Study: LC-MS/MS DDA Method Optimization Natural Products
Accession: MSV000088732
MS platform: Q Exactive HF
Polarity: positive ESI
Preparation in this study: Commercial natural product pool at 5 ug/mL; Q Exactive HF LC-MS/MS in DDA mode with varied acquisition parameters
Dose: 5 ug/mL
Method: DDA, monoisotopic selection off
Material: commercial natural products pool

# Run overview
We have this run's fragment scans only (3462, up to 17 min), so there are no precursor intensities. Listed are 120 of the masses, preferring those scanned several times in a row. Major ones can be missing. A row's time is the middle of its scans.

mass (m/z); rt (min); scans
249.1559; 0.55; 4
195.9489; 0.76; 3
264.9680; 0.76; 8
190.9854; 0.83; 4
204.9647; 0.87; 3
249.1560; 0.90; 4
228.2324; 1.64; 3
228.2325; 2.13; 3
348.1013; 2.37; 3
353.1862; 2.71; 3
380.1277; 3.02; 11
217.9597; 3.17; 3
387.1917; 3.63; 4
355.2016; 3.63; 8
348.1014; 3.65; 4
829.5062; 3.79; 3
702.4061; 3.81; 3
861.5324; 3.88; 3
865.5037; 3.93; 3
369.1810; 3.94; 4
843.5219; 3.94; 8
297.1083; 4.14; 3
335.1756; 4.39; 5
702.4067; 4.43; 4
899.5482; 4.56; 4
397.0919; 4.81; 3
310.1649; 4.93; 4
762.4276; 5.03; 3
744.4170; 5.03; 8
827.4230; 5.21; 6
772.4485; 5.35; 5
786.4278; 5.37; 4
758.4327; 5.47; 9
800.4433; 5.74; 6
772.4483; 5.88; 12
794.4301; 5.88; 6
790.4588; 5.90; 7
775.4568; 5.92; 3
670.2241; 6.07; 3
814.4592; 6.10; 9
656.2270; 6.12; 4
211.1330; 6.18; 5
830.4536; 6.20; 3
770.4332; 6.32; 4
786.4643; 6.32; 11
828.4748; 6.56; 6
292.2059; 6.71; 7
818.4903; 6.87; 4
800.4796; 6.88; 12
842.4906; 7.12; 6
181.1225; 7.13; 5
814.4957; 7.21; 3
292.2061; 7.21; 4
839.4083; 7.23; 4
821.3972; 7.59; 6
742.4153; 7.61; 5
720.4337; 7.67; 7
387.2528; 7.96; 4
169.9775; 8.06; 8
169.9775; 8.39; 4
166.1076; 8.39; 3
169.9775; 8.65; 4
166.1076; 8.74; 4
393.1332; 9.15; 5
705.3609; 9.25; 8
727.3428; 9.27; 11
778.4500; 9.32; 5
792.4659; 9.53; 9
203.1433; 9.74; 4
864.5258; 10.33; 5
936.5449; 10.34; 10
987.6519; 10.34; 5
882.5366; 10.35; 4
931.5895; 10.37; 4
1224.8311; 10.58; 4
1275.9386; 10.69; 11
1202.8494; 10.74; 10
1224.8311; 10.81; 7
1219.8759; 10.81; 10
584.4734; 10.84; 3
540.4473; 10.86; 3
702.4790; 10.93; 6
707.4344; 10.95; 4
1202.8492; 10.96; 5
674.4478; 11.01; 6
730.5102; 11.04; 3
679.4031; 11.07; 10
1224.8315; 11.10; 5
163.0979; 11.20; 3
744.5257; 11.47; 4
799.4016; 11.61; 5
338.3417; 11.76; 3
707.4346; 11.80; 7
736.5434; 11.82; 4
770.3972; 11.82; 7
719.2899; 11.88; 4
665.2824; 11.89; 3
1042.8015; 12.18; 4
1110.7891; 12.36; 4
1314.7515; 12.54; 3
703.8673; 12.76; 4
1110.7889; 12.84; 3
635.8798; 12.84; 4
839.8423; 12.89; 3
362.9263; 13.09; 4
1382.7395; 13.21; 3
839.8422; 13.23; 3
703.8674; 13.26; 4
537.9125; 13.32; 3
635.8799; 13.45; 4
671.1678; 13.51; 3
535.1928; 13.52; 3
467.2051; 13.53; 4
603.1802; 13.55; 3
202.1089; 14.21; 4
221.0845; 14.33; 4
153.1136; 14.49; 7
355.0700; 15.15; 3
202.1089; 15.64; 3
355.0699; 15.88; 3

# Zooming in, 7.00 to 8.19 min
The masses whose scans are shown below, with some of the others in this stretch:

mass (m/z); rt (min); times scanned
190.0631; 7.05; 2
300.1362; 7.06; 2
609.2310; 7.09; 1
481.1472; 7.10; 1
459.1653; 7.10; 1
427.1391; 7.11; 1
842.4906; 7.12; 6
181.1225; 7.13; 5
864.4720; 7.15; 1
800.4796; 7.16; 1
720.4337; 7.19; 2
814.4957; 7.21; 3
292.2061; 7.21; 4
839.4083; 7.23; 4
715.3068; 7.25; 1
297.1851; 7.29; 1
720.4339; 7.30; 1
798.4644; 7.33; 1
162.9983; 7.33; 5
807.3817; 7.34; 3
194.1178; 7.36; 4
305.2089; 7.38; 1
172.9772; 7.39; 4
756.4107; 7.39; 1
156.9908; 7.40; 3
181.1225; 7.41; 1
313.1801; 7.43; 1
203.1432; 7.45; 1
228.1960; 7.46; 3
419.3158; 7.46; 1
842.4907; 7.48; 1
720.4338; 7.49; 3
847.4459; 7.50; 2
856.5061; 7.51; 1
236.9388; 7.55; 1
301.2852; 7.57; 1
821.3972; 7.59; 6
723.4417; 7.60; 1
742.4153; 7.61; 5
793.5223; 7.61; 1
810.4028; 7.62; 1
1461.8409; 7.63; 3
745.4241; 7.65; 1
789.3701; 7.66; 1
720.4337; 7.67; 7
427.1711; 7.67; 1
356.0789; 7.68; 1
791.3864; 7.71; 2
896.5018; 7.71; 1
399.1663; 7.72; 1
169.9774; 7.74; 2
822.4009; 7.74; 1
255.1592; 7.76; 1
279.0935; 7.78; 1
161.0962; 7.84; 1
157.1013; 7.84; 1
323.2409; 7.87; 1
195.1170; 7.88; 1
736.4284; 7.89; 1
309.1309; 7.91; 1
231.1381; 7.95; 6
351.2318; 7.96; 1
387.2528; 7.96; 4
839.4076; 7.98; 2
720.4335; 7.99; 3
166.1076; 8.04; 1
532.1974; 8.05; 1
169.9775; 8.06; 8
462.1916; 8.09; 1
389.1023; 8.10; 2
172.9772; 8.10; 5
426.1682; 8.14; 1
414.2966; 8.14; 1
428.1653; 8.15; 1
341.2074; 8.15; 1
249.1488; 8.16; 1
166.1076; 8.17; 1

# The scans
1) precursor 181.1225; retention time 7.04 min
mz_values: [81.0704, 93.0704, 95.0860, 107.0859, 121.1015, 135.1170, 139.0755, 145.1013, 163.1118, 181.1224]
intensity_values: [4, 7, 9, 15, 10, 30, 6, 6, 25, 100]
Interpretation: Putatively Dihydroactinidiolide (C11H16O2, [M+H]+): CC1(C)CCCC2(C)OC(=O)C=C12. Belongs to Benzofurans.
Fragment ions: 181.1224: C11H17O2+ (precursor); 163.1118: C11H15O+ loss of H2O; 145.1013: C11H13+ loss of 2 H2O; 139.0755: C8H11O2+ loss of C3H6; 135.1170: C10H15+ loss of CH2O2; 121.1015: C9H13+ loss of C2H4O2; 107.0859: C8H11+ loss of C3H6O2; 95.0860: C7H11+ loss of C4H6O2; 93.0704: C7H9+ loss of C4H8O2; 81.0704: C6H9+

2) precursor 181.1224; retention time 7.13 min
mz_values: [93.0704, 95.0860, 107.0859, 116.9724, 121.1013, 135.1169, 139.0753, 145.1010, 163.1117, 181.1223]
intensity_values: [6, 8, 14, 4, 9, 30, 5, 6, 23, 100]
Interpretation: Neutral formula C11H16O2 ([M+H]+); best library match Dihydroactinidiolide, SMILES CC1(C)CCCC2(C)OC(=O)C=C12. Compound class: Organoheterocyclic compounds / Benzofurans.
Fragment ions: 181.1223: C11H17O2+ (precursor); 163.1117: C11H15O+ loss of H2O; 145.1010: C11H13+ loss of 2 H2O; 139.0753: C8H11O2+ loss of C3H6; 135.1169: C10H15+ loss of CH2O2; 121.1013: C9H13+ loss of C2H4O2; 107.0859: C8H11+ loss of C3H6O2; 95.0860: C7H11+ loss of C4H6O2; 93.0704: C7H9+ loss of C4H8O2

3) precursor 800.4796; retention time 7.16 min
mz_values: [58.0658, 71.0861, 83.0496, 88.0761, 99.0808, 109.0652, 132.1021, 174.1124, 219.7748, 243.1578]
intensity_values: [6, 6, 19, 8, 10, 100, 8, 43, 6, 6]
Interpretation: Level 3: related to the [M+H]+ ion of Turimycin H-5, COC1C(O)CC(=O)OC(C)CC=CC=CC(O)C(C)CC(CC=O)C1OC1OC(C)C(OC2CC(C)(O)C(OC(=O)CC(C)C)C(C)O2)C(N(C)C)C1O, with +CH2 (+14.0157 Da). Formula C41H69NO14, [M+H]+. Probably one more CH2 (methylated form or homolog); the site is not known.
Fragment ions: 174.1124: C8H16NO3+; 132.1021: C6H14NO2+; 109.0652: C7H9O+; 99.0808: C6H11O+; 88.0761: C4H10NO+; 83.0496: C5H7O+; 71.0861: C5H11+; 58.0658: C3H8N+

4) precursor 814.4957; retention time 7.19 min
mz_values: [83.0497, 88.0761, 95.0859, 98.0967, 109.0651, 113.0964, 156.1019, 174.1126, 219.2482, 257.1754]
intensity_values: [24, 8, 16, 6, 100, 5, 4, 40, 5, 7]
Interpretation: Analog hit: Turimycin H-5 | COC1C(O)CC(=O)OC(C)CC=CC=CC(O)C(C)CC(CC=O)C1OC1OC(C)C(OC2CC(C)(O)C(OC(=O)CC(C)C)C(C)O2)C(N(C)C)C1O | [M+H]+ | delta +28.0313 | +C2H4. Formula C42H71NO14, [M+H]+. The scaffold is a hypothesis.
Fragment ions: 257.1754: C14H25O4+; 174.1126: C8H16NO3+; 156.1019: C8H14NO2+; 113.0964: C7H13O+; 109.0651: C7H9O+; 98.0967: C6H12N+; 88.0761: C4H10NO+; 83.0497: C5H7O+

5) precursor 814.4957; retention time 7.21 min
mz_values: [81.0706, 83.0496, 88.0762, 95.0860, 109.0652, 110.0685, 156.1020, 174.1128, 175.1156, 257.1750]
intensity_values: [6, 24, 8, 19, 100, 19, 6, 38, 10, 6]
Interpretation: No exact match. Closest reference: Turimycin H-5, COC1C(O)CC(=O)OC(C)CC=CC=CC(O)C(C)CC(CC=O)C1OC1OC(C)C(OC2CC(C)(O)C(OC(=O)CC(C)C)C(C)O2)C(N(C)C)C1O ([M+H]+ 786.4634), shifted by +28.0313 (+C2H4). Likely C42H71NO14, observed as [M+H]+. The scaffold is a hypothesis.
Fragment ions: 257.1750: C14H25O4+; 174.1128: C8H16NO3+; 156.1020: C8H14NO2+; 109.0652: C7H9O+; 88.0762: C4H10NO+; 83.0496: C5H7O+; 81.0706: C6H9+

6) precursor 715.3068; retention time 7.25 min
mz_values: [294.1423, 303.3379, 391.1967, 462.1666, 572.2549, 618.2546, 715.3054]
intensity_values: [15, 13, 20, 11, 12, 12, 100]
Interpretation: Likely formula C35H44N6O9 ([M+Na]+, ion C35H44N6NaO9+). Estimated probability 0.84.
Fragment ions: 715.3054: C35H44N6NaO9+ (precursor); 618.2546: C30H37N5NaO8+ loss of C5H7NO; 572.2549: C34H32N6O3+•; 462.1666: C25H24N3O6+
Possible structures for C35H44N6O9 [M+Na]+ (probability): CC1NC(=O)C(C)N(C)C(=O)C2CCCN2C(=O)C(NC(=O)C(Cc2ccccc2)NC(=O)C=CC=CC=O)COC(=O)C2CCCN2C1=O (in silico), p=0.16; not listed, p=0.84

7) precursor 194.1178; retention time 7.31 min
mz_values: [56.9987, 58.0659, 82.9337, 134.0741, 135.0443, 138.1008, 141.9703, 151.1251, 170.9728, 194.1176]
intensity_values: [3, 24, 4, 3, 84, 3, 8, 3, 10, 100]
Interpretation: Likely formula C11H15NO2 ([M+H]+, ion C11H16NO2+). This scan alone may not settle the call. Estimated probability 0.84.
Fragment ions: 194.1176: C11H16NO2+ (precursor); 135.0443: C8H7O2+ loss of C3H9N; 58.0659: C3H8N+
Possible structures for C11H15NO2 [M+H]+ (probability): 1,3-Benzodioxolylbutanamine, CCC(N)Cc1ccc2c(c1)OCO2, p=0.24; not listed, p=0.76

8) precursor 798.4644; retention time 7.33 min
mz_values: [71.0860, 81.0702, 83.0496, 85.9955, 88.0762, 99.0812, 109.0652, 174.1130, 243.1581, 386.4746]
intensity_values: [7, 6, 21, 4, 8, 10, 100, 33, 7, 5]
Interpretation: Tentatively CCC(=O)OC1CC(=O)OC(C)CC=CC=CC(O)C(C)CC(CC=O)C(OC2OC(C)C(OC3CC(C)(O)C(OC(=O)CC)C(C)O3)C(N(C)C)C2O)C1C or a related isomer (C41H67NO14, [M+H]+). Estimated probability 0.53.
Fragment ions: 174.1130: C8H16NO3+; 109.0652: C7H9O+; 99.0812: C6H11O+; 88.0762: C4H10NO+; 83.0496: C5H7O+; 81.0702: C6H9+; 71.0860: C5H11+

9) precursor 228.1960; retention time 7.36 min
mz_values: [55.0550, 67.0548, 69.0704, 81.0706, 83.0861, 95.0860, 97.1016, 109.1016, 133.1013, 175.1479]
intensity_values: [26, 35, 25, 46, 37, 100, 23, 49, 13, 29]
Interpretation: Composition C13H26NO2+; not identified further. Estimated probability 1.00.
Fragment ions: 175.1479: C13H19+ loss of 2 H2O + NH3; 133.1013: C10H13+; 109.1016: C8H13+; 97.1016: C7H13+; 95.0860: C7H11+; 83.0861: C6H11+; 81.0706: C6H9+; 69.0704: C5H9+; 67.0548: C5H7+; 55.0550: C4H7+

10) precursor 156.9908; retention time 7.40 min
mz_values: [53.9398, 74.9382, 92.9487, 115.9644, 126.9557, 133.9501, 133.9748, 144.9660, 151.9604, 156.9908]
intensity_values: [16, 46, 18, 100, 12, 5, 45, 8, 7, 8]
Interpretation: Likely inorganic or metal-containing ion. Estimated probability 0.80.

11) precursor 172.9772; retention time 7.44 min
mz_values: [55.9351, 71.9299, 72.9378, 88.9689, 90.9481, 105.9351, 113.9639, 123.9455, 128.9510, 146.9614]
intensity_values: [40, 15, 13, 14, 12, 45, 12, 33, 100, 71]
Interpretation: Likely inorganic or metal-containing ion. Estimated probability 0.80.

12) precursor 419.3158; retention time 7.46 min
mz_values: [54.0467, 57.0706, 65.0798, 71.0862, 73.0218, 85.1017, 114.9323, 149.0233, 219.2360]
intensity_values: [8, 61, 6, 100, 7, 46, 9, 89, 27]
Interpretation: Likely formula C26H42O4 ([M+H]+, ion C26H43O4+). Estimated probability 0.96. Likely class: Benzene and substituted derivatives.
Fragment ions: 149.0233: C8H5O3+; 85.1017: C6H13+; 71.0862: C5H11+; 57.0706: C4H9+

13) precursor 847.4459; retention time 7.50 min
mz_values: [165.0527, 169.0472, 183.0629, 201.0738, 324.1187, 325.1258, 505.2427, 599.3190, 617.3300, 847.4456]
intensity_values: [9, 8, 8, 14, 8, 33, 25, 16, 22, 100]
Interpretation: Tentatively CCC1C=C(C)C(O)CC=CC=C(COC2OC(C)C(O)C(O)C2OC)C(=O)OC(C(C)O)CC=C(C)C=C(C)C1OC1OC(C)(C)C(OC(=O)C(C)C)C(O)C1O or a related isomer (C43H68O15, [M+Na]+). Estimated probability 0.55. Likely class: Organooxygen compounds.
Fragment ions: 847.4456: C43H68NaO15+ (precursor); 617.3300: C32H50NaO10+; 599.3190: C32H48NaO9+; 325.1258: C14H22NaO7+; 324.1187: C14H21NaO7+•; 201.0738: C7H14NaO5+; 183.0629: C7H12NaO4+; 169.0472: C6H10NaO4+; 165.0527: C7H10NaO3+

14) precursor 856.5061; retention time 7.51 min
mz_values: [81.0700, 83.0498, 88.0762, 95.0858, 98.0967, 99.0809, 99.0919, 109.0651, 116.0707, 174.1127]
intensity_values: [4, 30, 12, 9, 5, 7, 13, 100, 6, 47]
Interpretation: Tentatively CCCC(=O)OC1CC(=O)OC(C)CC=CC=CC(O)C(C)CC(CC=O)C(OC2OC(C)C(OC3CC(C)(O)C(OC(=O)CC(C)C)C(C)O3)C(N(C)C)C2O)C1OC or a related isomer (C44H73NO15, [M+H]+). Estimated probability 0.53. Likely class: Carboxylic acids and derivatives.
Fragment ions: 174.1127: C8H16NO3+; 116.0707: C5H10NO2+; 109.0651: C7H9O+; 99.0809: C6H11O+; 98.0967: C6H12N+; 95.0858: C7H11+; 88.0762: C4H10NO+; 83.0498: C5H7O+; 81.0700: C6H9+

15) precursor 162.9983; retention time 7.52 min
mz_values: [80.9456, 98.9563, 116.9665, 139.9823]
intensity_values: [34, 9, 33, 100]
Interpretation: Likely inorganic or metal-containing ion. Estimated probability 0.80.

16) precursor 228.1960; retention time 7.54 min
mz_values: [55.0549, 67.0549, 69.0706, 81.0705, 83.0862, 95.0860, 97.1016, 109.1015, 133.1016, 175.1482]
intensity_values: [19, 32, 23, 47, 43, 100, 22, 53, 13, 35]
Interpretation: Composition C13H26NO2+; not identified further. Estimated probability 1.00. Likely class: Fatty Acyls.
Fragment ions: 175.1482: C13H19+ loss of 2 H2O + NH3; 133.1016: C10H13+; 109.1015: C8H13+; 97.1016: C7H13+; 95.0860: C7H11+; 83.0862: C6H11+; 81.0705: C6H9+; 69.0706: C5H9+; 67.0549: C5H7+; 55.0549: C4H7+

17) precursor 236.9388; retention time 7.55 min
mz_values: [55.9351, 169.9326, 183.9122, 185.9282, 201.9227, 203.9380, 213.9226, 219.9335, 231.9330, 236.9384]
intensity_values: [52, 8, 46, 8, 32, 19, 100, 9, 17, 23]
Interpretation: Likely inorganic or metal-containing ion. Estimated probability 0.80.

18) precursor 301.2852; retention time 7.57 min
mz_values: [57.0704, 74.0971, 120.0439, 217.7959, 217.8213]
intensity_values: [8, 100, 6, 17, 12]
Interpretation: Ion formula probably C17H37N2O2+. This scan alone may not settle the call. Estimated probability 0.86.
Fragment ions: 74.0971: C4H12N+; 57.0704: C4H9+

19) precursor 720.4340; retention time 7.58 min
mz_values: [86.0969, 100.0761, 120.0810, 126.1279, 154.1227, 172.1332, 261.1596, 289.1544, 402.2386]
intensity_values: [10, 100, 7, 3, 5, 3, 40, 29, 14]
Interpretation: [M+H]+ of C40H57N5O7; probably Carfilzomib, CC(C)CC(NC(=O)C(CCc1ccccc1)NC(=O)CN1CCOCC1)C(=O)NC(Cc1ccccc1)C(=O)NC(CC(C)C)C(=O)C1(C)CO1 or a near isomer. Estimated probability 0.80. Likely class: Polypeptides.
Fragment ions: 402.2386: C22H32N3O4+; 289.1544: C16H21N2O3+; 261.1596: C15H21N2O2+; 154.1227: C9H16NO+; 120.0810: C8H10N+; 100.0761: C5H10NO+; 86.0969: C5H12N+

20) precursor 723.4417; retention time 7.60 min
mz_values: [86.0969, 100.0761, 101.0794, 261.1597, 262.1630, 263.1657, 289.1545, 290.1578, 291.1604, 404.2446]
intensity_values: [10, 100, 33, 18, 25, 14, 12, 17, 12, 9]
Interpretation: Ion formula probably C39H59N6O7+. Estimated probability 0.52.
Fragment ions: 289.1545: C16H21N2O3+; 261.1597: C15H21N2O2+; 100.0761: C5H10NO+; 86.0969: C5H12N+
Possible structures (probability): CC(C)CC(NC(=O)C(CCc1ccccc1)NC(=O)CN1CCOCC1)C(=O)NC(Cc1ccccc1)C(=O)NC(CC(C)C)C(=O)C1CO1 as [M+NH4]+, p=0.09; CC(C)CC(NC(=O)C(CCc1ccccc1)NC(=O)CN1CCOCC1)C(=O)NC(Cc1ccccc1)C(=O)NC(CC(C)C)C(=O)C(C)(N)O as [M+H]+ (in silico), p=0.05; not listed, p=0.86

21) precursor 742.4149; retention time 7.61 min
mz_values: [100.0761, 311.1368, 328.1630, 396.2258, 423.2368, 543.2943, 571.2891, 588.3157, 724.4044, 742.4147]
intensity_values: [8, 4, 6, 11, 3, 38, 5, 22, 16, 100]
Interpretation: Comes out with scan 19, and the two masses fit one molecule, C40H57N5O7, as [M+H]+ there and [M+Na]+ here. [M+Na]+ of C40H57N5O7; probably Carfilzomib, CC(C)CC(NC(=O)C(CCc1ccccc1)NC(=O)CN1CCOCC1)C(=O)NC(Cc1ccccc1)C(=O)NC(CC(C)C)C(=O)C1(C)CO1 or a near isomer. Estimated probability 0.75. Likely class: Polypeptides.
Fragment ions: 742.4147: C40H57N5NaO7+ (precursor); 724.4044: C40H55N5NaO6+ loss of H2O; 588.3157: C31H43N5NaO5+; 571.2891: C31H40N4NaO5+; 543.2943: C30H40N4NaO4+; 311.1368: C16H20N2NaO3+; 100.0761: C5H10NO+

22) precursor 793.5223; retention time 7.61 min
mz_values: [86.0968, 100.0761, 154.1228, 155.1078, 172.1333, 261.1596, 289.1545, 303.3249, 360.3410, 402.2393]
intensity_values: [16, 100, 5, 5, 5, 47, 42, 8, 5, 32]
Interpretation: Ion formula probably C44H69N6O7+. Estimated probability 0.88. Likely class: Carboxylic acids and derivatives.
Fragment ions: 402.2393: C22H32N3O4+; 289.1545: C16H21N2O3+; 261.1596: C15H21N2O2+; 172.1333: C9H18NO2+; 155.1078: C9H15O2+; 154.1228: C9H16NO+; 100.0761: C5H10NO+; 86.0968: C5H12N+

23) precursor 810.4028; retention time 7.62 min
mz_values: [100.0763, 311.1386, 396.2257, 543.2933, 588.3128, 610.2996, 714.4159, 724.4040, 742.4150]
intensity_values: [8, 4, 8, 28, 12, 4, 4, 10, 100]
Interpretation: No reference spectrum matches. No formula scored well. Losses from the precursor: C3H2O3 to 724.4040. Small ions: 100.0763 C5H10NO+.

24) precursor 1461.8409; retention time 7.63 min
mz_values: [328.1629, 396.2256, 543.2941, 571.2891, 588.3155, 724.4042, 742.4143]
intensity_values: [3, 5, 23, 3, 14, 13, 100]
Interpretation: Comes out with scan 19, and the two masses fit one molecule, C40H57N5O7, as [M+H]+ there and [2M+Na]+ here. The ion is then C80H114N10NaO14+.

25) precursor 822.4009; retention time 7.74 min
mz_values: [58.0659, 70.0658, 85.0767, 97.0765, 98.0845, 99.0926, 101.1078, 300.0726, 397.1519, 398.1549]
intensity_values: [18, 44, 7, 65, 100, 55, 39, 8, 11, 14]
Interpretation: Ion formula probably C43H57N4O12+. What was isolated is the M+1 isotope of that ion. Estimated probability 0.87.

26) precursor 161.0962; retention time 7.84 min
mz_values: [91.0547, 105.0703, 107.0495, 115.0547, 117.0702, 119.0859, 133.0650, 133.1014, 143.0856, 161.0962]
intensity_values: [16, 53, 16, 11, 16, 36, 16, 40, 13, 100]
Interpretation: Composition C11H13O+; not identified further. Estimated probability 1.00.
Fragment ions: 161.0962: C11H13O+ (precursor); 143.0856: C11H11+ loss of H2O; 133.1014: C10H13+ loss of CO; 133.0650: C9H9O+ loss of C2H4; 119.0859: C9H11+ loss of C2H2O; 117.0702: C9H9+ loss of C2H4O; 115.0547: C9H7+ loss of C2H6O; 107.0495: C7H7O+ loss of C4H6; 105.0703: C8H9+ loss of C3H4O; 91.0547: C7H7+ loss of C4H6O

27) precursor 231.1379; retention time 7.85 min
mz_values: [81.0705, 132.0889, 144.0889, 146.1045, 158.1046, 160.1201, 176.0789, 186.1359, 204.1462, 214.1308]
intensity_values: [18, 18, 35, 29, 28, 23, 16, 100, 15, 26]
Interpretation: Likely formula C15H18O2 ([M+H]+, ion C15H19O2+). Much of the strong signal is not assigned to this ion.

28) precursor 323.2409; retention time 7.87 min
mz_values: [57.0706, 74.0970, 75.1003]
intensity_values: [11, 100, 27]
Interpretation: Ion formula probably C19H32NO3+. What was isolated is the M+1 isotope of that ion. Estimated probability 0.83.

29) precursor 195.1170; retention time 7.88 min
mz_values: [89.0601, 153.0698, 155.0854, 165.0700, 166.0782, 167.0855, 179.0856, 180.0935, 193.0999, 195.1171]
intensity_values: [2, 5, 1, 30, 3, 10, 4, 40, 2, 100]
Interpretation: Composition C15H15+; not identified further. Estimated probability 1.00.
Fragment ions: 195.1171: C15H15+ (precursor); 180.0935: C14H12+•; 179.0856: C14H11+ loss of CH4; 167.0855: C13H11+ loss of C2H4; 165.0700: C13H9+ loss of C2H6; 153.0698: C12H9+ loss of C3H6

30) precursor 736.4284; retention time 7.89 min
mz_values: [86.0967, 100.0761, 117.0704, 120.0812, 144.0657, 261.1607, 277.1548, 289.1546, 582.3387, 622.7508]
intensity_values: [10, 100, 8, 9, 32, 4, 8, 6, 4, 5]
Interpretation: Likely formula C40H57N5O8 ([M+H]+, ion C40H58N5O8+). Estimated probability 0.96.
Fragment ions: 289.1546: C16H21N2O3+; 277.1548: C15H21N2O3+; 261.1607: C15H21N2O2+; 144.0657: C6H10NO3+; 120.0812: C8H10N+; 117.0704: C9H9+; 100.0761: C5H10NO+; 86.0967: C5H12N+
Possible structures (probability): CC(C)CC(NC(=O)C(CCc1ccccc1)NC(=O)C[N+]1([O-])CCOCC1)C(=O)NC(Cc1ccccc1)C(=O)NC(CC(C)C)C(=O)C1(C)CO1 as [M+H]+ (in silico), p=0.12; CC(C)CC(NC(=O)C(CCc1ccccc1)NC(=O)CN1CCOCC1)C(=O)NC(Cc1ccccc1)C(=O)NC(CC(C)C)C(=O)C1(CO)CO1 as [M+H]+, p=0.04; COC(=O)C=CC(CC(C)C)NC(=O)C(Cc1ccccc1)NC(=O)C(CC(C)C)NC(=O)C(CCc1ccccc1)NC(=O)C[N+]1([O-])CCOCC1 as [M+H]+ (in silico), p=0.03; CC(C)CC(NC(=O)C(CCc1ccccc1)NC(=O)C[N+]1([O-])CCOCC1)C(=O)NC(Cc1ccccc1)C(=O)NC(CC(C)C)C(=O)C(C)(O)CO as [M+H-H2O]+ (in silico), p=0.03; not listed, p=0.78

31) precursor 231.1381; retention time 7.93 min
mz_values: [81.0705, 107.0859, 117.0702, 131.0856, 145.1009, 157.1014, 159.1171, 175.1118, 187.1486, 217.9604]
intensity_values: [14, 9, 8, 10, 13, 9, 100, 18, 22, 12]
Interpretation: Composition C15H19O2+; not identified further. Estimated probability 1.00. Likely class: Prenol lipids.
Fragment ions: 187.1486: C14H19+ loss of CO2; 175.1118: C12H15O+ loss of C3H4O; 159.1171: C12H15+ loss of C3H4O2; 157.1014: C12H13+ loss of C3H6O2; 145.1009: C11H13+ loss of C4H6O2; 131.0856: C10H11+; 117.0702: C9H9+; 107.0859: C8H11+; 81.0705: C6H9+

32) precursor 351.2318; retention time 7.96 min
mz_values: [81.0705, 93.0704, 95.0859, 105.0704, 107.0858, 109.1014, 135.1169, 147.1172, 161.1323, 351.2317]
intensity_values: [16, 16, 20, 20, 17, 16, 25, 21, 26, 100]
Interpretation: Composition C24H31O2+; not identified further. Estimated probability 1.00.
Fragment ions: 351.2317: C24H31O2+ (precursor); 161.1323: C12H17+; 147.1172: C11H15+; 135.1169: C10H15+; 109.1014: C8H13+; 107.0858: C8H11+; 105.0704: C8H9+; 95.0859: C7H11+; 93.0704: C7H9+; 81.0705: C6H9+

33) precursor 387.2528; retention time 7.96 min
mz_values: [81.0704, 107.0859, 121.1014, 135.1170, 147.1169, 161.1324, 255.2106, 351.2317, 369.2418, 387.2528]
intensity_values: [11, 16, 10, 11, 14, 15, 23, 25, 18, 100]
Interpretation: C24H34O4, seen as [M+H]+. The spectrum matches Bufalin, CC12CCC(O)CC1CCC1C2CCC2(C)C(c3ccc(=O)oc3)CCC12O (MSI level 2). (Lipids and lipid-like molecules / Steroids and steroid derivatives).
Fragment ions: 387.2528: C24H35O4+ (precursor); 351.2317: C24H31O2+ loss of 2 H2O; 255.2106: C19H27+; 161.1324: C12H17+; 147.1169: C11H15+; 135.1170: C10H15+; 121.1014: C9H13+; 107.0859: C8H11+; 81.0704: C6H9+

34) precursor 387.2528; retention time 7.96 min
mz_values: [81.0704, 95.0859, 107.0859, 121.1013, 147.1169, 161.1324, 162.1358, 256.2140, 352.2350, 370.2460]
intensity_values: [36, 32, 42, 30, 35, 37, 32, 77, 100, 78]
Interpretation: Ion formula probably C24H35O4+. Much of the strong signal is not assigned to this ion.

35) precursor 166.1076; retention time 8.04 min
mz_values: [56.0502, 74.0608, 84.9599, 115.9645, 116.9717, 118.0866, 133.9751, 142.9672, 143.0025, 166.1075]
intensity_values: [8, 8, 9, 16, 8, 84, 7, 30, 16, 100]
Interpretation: Composition C6H16NO4+; not identified further. Estimated probability 0.93.
Fragment ions: 166.1075: C6H16NO4+ (precursor); 118.0866: C5H12NO2+ loss of CH4O2; 74.0608: C3H8NO+ loss of C3H8O3; 56.0502: C3H6N+
Possible structures for C6H15NO4 [M+H]+ (probability): 2-hydroxy-N,N-bis(2-hydroxyethyl)ethanamine oxide, [O-][N+](CCO)(CCO)CCO, p=0.48; not listed, p=0.52

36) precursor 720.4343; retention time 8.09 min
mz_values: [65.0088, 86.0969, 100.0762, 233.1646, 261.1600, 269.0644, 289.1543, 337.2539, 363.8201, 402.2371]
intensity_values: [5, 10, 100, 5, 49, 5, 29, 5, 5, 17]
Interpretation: [M+H]+ of C40H57N5O7; probably Carfilzomib, CC(C)CC(NC(=O)C(CCc1ccccc1)NC(=O)CN1CCOCC1)C(=O)NC(Cc1ccccc1)C(=O)NC(CC(C)C)C(=O)C1(C)CO1 or a near isomer. Estimated probability 0.80. Likely class: Polypeptides.
Fragment ions: 402.2371: C19H34N2O7+•; 337.2539: C24H33O+; 289.1543: C16H21N2O3+; 261.1600: C15H21N2O2+; 233.1646: C14H21N2O+; 100.0762: C5H10NO+; 86.0969: C5H12N+

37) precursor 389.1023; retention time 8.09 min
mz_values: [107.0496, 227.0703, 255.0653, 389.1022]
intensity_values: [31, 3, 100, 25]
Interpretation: Likely formula C23H16O6 ([M+H]+, ion C23H17O6+). Estimated probability 0.99. Likely class: Isoflavonoids.
Fragment ions: 389.1022: C23H17O6+ (precursor); 255.0653: C15H11O4+; 107.0496: C7H7O+

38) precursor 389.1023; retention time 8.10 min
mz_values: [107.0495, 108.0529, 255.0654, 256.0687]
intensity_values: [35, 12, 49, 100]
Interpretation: Ion formula probably C23H17O6+. This scan alone may not settle the call. Much of the strong signal is not assigned to this ion.

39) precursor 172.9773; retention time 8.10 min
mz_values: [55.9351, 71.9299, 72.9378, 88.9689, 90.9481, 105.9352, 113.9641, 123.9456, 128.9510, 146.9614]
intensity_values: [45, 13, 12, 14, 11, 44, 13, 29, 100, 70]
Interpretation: Likely inorganic or metal-containing ion. Estimated probability 0.80.

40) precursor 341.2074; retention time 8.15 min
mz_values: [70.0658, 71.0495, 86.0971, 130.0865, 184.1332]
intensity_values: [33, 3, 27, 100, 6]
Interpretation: Likely formula C17H28N2O5 ([M+H]+, ion C17H29N2O5+). Estimated probability 0.98. Likely class: Carboxylic acids and derivatives.
Fragment ions: 184.1332: C10H18NO2+; 130.0865: C6H12NO2+; 86.0971: C5H12N+; 70.0658: C4H8N+

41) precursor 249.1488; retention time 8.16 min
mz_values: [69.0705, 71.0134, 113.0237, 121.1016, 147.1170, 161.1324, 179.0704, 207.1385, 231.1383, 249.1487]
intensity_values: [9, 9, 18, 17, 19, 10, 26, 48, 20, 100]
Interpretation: Composition C15H21O3+; not identified further. Estimated probability 1.00.
Fragment ions: 249.1487: C15H21O3+ (precursor); 231.1383: C15H19O2+ loss of H2O; 207.1385: C13H19O2+ loss of C2H2O; 179.0704: C10H11O3+ loss of C5H10; 161.1324: C12H17+ loss of C3H4O3; 147.1170: C11H15+; 121.1016: C9H13+; 113.0237: C5H5O3+; 71.0134: C3H3O2+; 69.0705: C5H9+

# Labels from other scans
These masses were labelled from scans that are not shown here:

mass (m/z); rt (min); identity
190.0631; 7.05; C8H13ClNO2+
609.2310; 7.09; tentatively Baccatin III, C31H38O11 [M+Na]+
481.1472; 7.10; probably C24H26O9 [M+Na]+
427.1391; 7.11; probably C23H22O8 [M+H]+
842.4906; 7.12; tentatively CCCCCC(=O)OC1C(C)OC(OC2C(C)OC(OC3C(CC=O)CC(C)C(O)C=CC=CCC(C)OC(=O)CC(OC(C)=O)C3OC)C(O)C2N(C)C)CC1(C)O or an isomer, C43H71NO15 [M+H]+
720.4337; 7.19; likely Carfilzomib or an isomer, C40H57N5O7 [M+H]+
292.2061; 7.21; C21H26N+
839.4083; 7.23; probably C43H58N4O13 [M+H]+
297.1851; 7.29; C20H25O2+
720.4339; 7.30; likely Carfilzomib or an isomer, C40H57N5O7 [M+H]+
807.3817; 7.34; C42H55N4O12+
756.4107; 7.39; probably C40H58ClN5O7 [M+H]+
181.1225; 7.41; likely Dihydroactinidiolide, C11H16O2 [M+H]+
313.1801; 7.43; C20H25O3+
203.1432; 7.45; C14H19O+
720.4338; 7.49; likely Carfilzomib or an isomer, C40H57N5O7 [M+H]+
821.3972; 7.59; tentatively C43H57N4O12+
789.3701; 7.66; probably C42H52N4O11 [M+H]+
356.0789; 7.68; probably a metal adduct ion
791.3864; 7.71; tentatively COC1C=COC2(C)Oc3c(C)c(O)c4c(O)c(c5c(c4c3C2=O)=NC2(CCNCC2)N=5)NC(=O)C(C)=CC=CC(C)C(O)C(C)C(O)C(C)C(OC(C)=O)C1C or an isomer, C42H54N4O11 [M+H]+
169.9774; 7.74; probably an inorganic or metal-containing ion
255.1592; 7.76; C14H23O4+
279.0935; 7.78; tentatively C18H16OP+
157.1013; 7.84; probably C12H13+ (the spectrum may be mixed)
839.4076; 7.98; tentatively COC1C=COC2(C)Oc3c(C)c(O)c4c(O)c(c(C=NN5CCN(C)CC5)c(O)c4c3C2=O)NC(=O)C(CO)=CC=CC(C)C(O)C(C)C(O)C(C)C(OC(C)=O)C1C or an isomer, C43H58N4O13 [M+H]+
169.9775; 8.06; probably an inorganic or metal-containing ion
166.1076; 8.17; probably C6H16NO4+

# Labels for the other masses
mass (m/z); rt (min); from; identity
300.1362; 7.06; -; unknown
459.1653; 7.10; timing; probably [M+H]+ of the molecule that gives 481.1472 (C24H26O9)
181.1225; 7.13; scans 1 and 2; putatively Dihydroactinidiolide, C11H16O2 [M+H]+
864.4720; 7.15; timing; probably [M+Na]+ of the molecule that gives 842.4906 (C43H71NO15)
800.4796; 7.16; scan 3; probably C41H69NO14 [M+H]+
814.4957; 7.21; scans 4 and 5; probably C42H71NO14 [M+H]+
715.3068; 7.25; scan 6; probably C35H44N6O9 [M+Na]+
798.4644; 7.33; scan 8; tentatively CCC(=O)OC1CC(=O)OC(C)CC=CC=CC(O)C(C)CC(CC=O)C(OC2OC(C)C(OC3CC(C)(O)C(OC(=O)CC)C(C)O3)C(N(C)C)C2O)C1C or an isomer, C41H67NO14 [M+H]+
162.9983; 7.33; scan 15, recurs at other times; probably an inorganic or metal-containing ion (perhaps background, or a peak's tail)
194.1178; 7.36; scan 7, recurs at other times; probably C11H15NO2 [M+H]+ (perhaps background, or a peak's tail)
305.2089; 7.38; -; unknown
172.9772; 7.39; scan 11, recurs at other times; probably an inorganic or metal-containing ion (perhaps background, or a peak's tail)
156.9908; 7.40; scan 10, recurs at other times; probably an inorganic or metal-containing ion (perhaps background, or a peak's tail)
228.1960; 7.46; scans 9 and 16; C13H26NO2+
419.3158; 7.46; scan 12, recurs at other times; probably C26H42O4 [M+H]+ (perhaps background, or a peak's tail)
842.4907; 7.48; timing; probably [M+NH4]+ of the molecule that gives 847.4459 (C43H68O15)
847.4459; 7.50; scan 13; tentatively CCC1C=C(C)C(O)CC=CC=C(COC2OC(C)C(O)C(O)C2OC)C(=O)OC(C(C)O)CC=C(C)C=C(C)C1OC1OC(C)(C)C(OC(=O)C(C)C)C(O)C1O or an isomer, C43H68O15 [M+Na]+
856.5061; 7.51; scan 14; tentatively CCCC(=O)OC1CC(=O)OC(C)CC=CC=CC(O)C(C)CC(CC=O)C(OC2OC(C)C(OC3CC(C)(O)C(OC(=O)CC(C)C)C(C)O3)C(N(C)C)C2O)C1OC or an isomer, C44H73NO15 [M+H]+
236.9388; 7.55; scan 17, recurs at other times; probably an inorganic or metal-containing ion (perhaps background, or a peak's tail)
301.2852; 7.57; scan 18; tentatively C17H37N2O2+
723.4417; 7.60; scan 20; tentatively C39H59N6O7+
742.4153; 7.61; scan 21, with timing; probably [M+Na]+ of the molecule that gives 720.4337 (likely Carfilzomib or an isomer)
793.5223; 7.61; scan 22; tentatively C44H69N6O7+
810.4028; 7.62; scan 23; unknown
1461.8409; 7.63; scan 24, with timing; probably [2M+Na]+ of the molecule that gives 720.4337 (likely Carfilzomib or an isomer)
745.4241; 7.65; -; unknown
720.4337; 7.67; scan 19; likely Carfilzomib or an isomer, C40H57N5O7 [M+H]+
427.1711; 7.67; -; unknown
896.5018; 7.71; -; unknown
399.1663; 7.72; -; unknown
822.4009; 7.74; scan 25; perhaps an isotope peak of C43H57N4O12+
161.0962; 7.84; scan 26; C11H13O+
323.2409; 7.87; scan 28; perhaps an isotope peak of C19H32NO3+
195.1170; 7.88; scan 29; C15H15+
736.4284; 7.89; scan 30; probably C40H57N5O8 [M+H]+
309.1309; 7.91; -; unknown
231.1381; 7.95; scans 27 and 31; probably C15H18O2 [M+H]+ (the spectrum may be mixed)
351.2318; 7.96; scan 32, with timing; probably [M+H-2H2O]+ of the molecule that gives 387.2528 (putatively Bufalin)
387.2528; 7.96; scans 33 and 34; putatively Bufalin, C24H34O4 [M+H]+
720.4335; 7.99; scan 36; likely Carfilzomib or an isomer, C40H57N5O7 [M+H]+
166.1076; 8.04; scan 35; C6H16NO4+
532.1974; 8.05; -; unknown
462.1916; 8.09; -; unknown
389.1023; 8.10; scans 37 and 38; probably C23H16O6 [M+H]+
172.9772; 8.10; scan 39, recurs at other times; probably an inorganic or metal-containing ion (perhaps background, or a peak's tail)
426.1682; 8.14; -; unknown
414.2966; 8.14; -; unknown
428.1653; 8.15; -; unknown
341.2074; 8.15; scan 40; probably C17H28N2O5 [M+H]+
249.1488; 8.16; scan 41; C15H21O3+

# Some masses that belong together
- At 7.10 min, 2 masses probably come from one molecule, C24H26O9: 481.1472 [M+Na]+ and 459.1653 [M+H]+.
- At 7.12 min, 2 masses probably come from one molecule, tentatively CCCCCC(=O)OC1C(C)OC(OC2C(C)OC(OC3C(CC=O)CC(C)C(O)C=CC=CCC(C)OC(=O)CC(OC(C)=O)C3OC)C(O)C2N(C)C)CC1(C)O or an isomer (C43H71NO15): 842.4906 [M+H]+ and 864.4720 [M+Na]+.
- At 7.50 min, 2 masses probably come from one molecule, tentatively CCC1C=C(C)C(O)CC=CC=C(COC2OC(C)C(O)C(O)C2OC)C(=O)OC(C(C)O)CC=C(C)C=C(C)C1OC1OC(C)(C)C(OC(=O)C(C)C)C(O)C1O or an isomer (C43H68O15): 847.4459 [M+Na]+ and 842.4907 [M+NH4]+.
- At 7.67 min, 3 masses probably come from one molecule, likely Carfilzomib or an isomer (C40H57N5O7): 720.4337 [M+H]+, 742.4153 [M+Na]+ and 1461.8409 [2M+Na]+.
- At 7.96 min, 2 masses probably come from one molecule, putatively Bufalin (C24H34O4): 387.2528 [M+H]+ and 351.2318 [M+H-2H2O]+.